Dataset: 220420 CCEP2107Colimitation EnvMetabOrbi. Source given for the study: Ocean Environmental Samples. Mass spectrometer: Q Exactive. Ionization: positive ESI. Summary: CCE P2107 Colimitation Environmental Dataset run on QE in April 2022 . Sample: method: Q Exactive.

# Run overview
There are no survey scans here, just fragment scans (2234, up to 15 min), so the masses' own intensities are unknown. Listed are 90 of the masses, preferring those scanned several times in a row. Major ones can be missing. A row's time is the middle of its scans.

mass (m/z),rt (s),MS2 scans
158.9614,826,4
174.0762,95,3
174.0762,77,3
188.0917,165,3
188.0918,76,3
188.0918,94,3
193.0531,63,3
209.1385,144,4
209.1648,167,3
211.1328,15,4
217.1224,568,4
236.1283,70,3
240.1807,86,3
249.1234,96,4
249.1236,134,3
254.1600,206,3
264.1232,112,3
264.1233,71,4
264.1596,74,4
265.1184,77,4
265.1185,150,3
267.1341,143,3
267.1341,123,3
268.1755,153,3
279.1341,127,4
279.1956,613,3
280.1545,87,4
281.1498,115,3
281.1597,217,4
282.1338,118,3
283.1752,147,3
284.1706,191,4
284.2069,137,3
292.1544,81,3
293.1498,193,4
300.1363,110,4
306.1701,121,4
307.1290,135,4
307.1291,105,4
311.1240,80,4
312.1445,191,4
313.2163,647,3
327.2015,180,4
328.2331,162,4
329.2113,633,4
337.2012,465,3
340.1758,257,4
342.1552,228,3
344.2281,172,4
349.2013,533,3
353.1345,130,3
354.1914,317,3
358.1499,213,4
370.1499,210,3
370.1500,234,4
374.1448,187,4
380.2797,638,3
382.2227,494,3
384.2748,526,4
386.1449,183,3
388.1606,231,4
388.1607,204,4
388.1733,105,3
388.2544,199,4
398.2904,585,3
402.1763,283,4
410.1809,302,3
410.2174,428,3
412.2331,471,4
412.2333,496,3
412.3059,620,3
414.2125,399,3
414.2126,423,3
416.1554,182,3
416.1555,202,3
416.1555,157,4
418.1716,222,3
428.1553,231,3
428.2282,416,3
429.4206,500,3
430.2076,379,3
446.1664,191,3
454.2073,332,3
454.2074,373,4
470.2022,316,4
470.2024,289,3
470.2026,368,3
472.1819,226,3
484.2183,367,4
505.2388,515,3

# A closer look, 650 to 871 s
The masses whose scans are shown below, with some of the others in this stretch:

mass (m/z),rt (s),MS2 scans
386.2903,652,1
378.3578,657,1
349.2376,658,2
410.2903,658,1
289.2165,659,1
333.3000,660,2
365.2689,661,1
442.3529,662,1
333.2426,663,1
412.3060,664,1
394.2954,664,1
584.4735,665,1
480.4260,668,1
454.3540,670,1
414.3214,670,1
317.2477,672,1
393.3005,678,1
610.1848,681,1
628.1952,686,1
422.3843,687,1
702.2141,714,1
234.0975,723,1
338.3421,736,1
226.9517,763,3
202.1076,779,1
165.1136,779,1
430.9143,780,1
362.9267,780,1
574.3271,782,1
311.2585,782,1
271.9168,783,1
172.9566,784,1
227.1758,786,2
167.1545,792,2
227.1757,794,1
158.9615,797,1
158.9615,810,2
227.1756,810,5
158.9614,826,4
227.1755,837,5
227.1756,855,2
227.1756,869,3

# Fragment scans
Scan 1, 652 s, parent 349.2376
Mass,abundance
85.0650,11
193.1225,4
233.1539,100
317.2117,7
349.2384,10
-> Ion formula C21H33O4+; adduct and structure open.
Assigned peaks: 85.0650: C5H9O+; 233.1539: C15H21O2+ loss of C6H12O2; 317.2117: C20H29O3+ loss of CH4O; 349.2384: C21H33O4+ (precursor)

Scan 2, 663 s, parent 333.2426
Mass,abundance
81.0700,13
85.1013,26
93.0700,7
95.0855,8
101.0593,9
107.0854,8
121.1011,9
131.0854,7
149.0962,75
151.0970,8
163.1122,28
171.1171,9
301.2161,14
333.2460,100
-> Losses from the precursor: CH4O to 301.2161. Candidate ion formulas, none certain: C21H33O3+, score 0.82. Assuming C21H33O3+: peaks explained: 301.2161 C20H29O2+, 171.1171 C13H15+, 163.1122 C11H15O+, 149.0962 C10H13O+, 131.0854 C10H11+, 121.1011 C9H13+, 107.0854 C8H11+, 101.0593 C5H9O2+, 95.0855 C7H11+, 93.0700 C7H9+, 85.1013 C6H13+, 81.0700 C6H9+. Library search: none.

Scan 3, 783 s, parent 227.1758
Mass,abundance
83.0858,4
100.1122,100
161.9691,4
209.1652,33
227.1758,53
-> Ion formula C12H23N2O2+; adduct and structure open.
Assigned peaks: 100.1122: C6H14N+ loss of C6H9NO2; 209.1652: C12H21N2O+ loss of H2O; 227.1758: C12H23N2O2+ (precursor)

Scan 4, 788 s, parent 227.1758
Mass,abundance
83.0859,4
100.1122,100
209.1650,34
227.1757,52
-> Ion formula C12H23N2O2+; adduct and structure open.
Assigned peaks: 83.0859: C6H11+ loss of C6H12N2O2; 100.1122: C6H14N+ loss of C6H9NO2; 209.1650: C12H21N2O+ loss of H2O; 227.1757: C12H23N2O2+ (precursor)

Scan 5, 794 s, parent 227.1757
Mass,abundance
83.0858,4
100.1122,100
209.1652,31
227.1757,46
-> Ion formula C12H23N2O2+; adduct and structure open.
Assigned peaks: 83.0858: C6H11+ loss of C6H12N2O2; 100.1122: C6H14N+ loss of C6H9NO2; 209.1652: C12H21N2O+ loss of H2O; 227.1757: C12H23N2O2+ (precursor)

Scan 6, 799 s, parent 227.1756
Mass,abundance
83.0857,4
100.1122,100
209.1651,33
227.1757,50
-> Ion formula C12H23N2O2+; adduct and structure open.
Assigned peaks: 100.1122: C6H14N+ loss of C6H9NO2; 209.1651: C12H21N2O+ loss of H2O; 227.1757: C12H23N2O2+ (precursor)

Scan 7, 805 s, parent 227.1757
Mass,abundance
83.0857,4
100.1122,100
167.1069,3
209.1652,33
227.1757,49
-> Ion formula C12H23N2O2+; adduct and structure open.
Assigned peaks: 100.1122: C6H14N+ loss of C6H9NO2; 209.1652: C12H21N2O+ loss of H2O; 227.1757: C12H23N2O2+ (precursor)

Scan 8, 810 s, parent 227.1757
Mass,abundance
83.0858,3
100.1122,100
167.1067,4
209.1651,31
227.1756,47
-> Ion formula C12H23N2O2+; adduct and structure open.
Assigned peaks: 100.1122: C6H14N+ loss of C6H9NO2; 209.1651: C12H21N2O+ loss of H2O; 227.1756: C12H23N2O2+ (precursor)

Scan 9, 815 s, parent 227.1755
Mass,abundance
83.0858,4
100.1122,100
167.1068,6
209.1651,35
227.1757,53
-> Ion formula C12H23N2O2+; adduct and structure open.
Assigned peaks: 83.0858: C6H11+ loss of C6H12N2O2; 100.1122: C6H14N+ loss of C6H9NO2; 167.1068: C10H15O2+ loss of C2H8N2; 209.1651: C12H21N2O+ loss of H2O; 227.1757: C12H23N2O2+ (precursor)

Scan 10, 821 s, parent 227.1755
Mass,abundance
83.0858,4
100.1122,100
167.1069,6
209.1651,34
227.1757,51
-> Ion formula C12H23N2O2+; adduct and structure open.
Assigned peaks: 83.0858: C6H11+ loss of C6H12N2O2; 100.1122: C6H14N+ loss of C6H9NO2; 167.1069: C10H15O2+ loss of C2H8N2; 209.1651: C12H21N2O+ loss of H2O; 227.1757: C12H23N2O2+ (precursor)

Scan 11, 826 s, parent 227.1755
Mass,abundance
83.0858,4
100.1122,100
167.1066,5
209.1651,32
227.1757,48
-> Ion formula C12H23N2O2+; adduct and structure open.
Assigned peaks: 100.1122: C6H14N+ loss of C6H9NO2; 167.1066: C10H15O2+ loss of C2H8N2; 209.1651: C12H21N2O+ loss of H2O; 227.1757: C12H23N2O2+ (precursor)

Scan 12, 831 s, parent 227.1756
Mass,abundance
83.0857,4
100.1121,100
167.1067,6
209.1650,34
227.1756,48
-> Ion formula C12H23N2O2+; adduct and structure open.
Assigned peaks: 83.0857: C6H11+ loss of C6H12N2O2; 100.1121: C6H14N+ loss of C6H9NO2; 167.1067: C10H15O2+ loss of C2H8N2; 209.1650: C12H21N2O+ loss of H2O; 227.1756: C12H23N2O2+ (precursor)

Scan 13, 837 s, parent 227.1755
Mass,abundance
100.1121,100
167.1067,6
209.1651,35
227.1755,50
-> Ion formula C12H23N2O2+; adduct and structure open.
Assigned peaks: 100.1121: C6H14N+ loss of C6H9NO2; 167.1067: C10H15O2+ loss of C2H8N2; 209.1651: C12H21N2O+ loss of H2O; 227.1755: C12H23N2O2+ (precursor)

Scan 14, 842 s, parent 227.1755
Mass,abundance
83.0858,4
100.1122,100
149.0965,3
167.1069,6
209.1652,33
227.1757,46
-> Ion formula C12H23N2O2+; adduct and structure open.
Assigned peaks: 100.1122: C6H14N+ loss of C6H9NO2; 167.1069: C10H15O2+ loss of C2H8N2; 209.1652: C12H21N2O+ loss of H2O; 227.1757: C12H23N2O2+ (precursor)

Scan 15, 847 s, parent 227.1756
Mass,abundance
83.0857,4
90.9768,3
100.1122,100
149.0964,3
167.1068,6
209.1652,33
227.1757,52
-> Ion formula C12H23N2O2+; adduct and structure open.
Assigned peaks: 83.0857: C6H11+ loss of C6H12N2O2; 100.1122: C6H14N+ loss of C6H9NO2; 167.1068: C10H15O2+ loss of C2H8N2; 209.1652: C12H21N2O+ loss of H2O; 227.1757: C12H23N2O2+ (precursor)

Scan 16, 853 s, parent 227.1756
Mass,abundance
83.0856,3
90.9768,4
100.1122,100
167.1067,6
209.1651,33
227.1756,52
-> Ion formula C12H23N2O2+; adduct and structure open.
Assigned peaks: 100.1122: C6H14N+ loss of C6H9NO2; 167.1067: C10H15O2+ loss of C2H8N2; 209.1651: C12H21N2O+ loss of H2O; 227.1756: C12H23N2O2+ (precursor)

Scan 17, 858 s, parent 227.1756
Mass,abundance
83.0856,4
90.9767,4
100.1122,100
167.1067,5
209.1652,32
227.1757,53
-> Ion formula C12H23N2O2+; adduct and structure open.
Assigned peaks: 83.0856: C6H11+ loss of C6H12N2O2; 100.1122: C6H14N+ loss of C6H9NO2; 167.1067: C10H15O2+ loss of C2H8N2; 209.1652: C12H21N2O+ loss of H2O; 227.1757: C12H23N2O2+ (precursor)

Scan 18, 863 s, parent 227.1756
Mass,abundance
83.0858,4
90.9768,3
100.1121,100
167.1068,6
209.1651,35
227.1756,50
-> Ion formula C12H23N2O2+; adduct and structure open.
Assigned peaks: 83.0858: C6H11+ loss of C6H12N2O2; 100.1121: C6H14N+ loss of C6H9NO2; 167.1068: C10H15O2+ loss of C2H8N2; 209.1651: C12H21N2O+ loss of H2O; 227.1756: C12H23N2O2+ (precursor)

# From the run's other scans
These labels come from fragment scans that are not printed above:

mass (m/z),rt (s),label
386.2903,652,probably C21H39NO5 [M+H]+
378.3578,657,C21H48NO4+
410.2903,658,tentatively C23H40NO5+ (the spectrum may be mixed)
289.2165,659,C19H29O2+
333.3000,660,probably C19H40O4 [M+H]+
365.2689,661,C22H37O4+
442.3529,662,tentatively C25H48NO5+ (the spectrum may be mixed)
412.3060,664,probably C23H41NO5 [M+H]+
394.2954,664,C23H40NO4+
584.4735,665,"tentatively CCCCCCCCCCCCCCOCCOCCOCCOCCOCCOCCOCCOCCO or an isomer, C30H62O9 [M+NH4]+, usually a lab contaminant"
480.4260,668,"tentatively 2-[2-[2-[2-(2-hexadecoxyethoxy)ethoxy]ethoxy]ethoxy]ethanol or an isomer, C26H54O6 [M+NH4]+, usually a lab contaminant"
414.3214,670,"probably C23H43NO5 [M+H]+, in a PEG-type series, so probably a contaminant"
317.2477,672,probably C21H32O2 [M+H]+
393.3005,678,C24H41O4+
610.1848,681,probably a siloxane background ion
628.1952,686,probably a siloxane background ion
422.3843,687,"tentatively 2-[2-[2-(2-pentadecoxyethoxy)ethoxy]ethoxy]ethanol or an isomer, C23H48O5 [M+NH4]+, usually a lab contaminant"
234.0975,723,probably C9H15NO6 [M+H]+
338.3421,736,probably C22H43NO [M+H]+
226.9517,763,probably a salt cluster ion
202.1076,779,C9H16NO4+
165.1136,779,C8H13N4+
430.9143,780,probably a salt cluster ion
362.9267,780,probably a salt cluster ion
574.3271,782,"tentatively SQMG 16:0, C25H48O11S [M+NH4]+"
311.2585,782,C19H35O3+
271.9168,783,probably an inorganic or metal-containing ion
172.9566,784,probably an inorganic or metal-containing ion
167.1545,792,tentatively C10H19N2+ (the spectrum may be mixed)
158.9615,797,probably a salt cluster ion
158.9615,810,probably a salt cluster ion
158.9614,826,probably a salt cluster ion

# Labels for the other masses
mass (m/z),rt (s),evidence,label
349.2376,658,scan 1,C21H33O4+
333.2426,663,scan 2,unassigned
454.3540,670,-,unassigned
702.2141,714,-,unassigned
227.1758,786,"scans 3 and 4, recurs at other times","C12H23N2O2+ (perhaps background, or a peak's tail)"
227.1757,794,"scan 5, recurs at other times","C12H23N2O2+ (perhaps background, or a peak's tail)"
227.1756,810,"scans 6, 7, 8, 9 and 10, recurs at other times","C12H23N2O2+ (perhaps background, or a peak's tail)"
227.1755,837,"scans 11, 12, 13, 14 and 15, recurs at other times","C12H23N2O2+ (perhaps background, or a peak's tail)"
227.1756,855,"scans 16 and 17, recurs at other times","C12H23N2O2+ (perhaps background, or a peak's tail)"
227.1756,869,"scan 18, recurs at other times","C12H23N2O2+ (perhaps background, or a peak's tail)"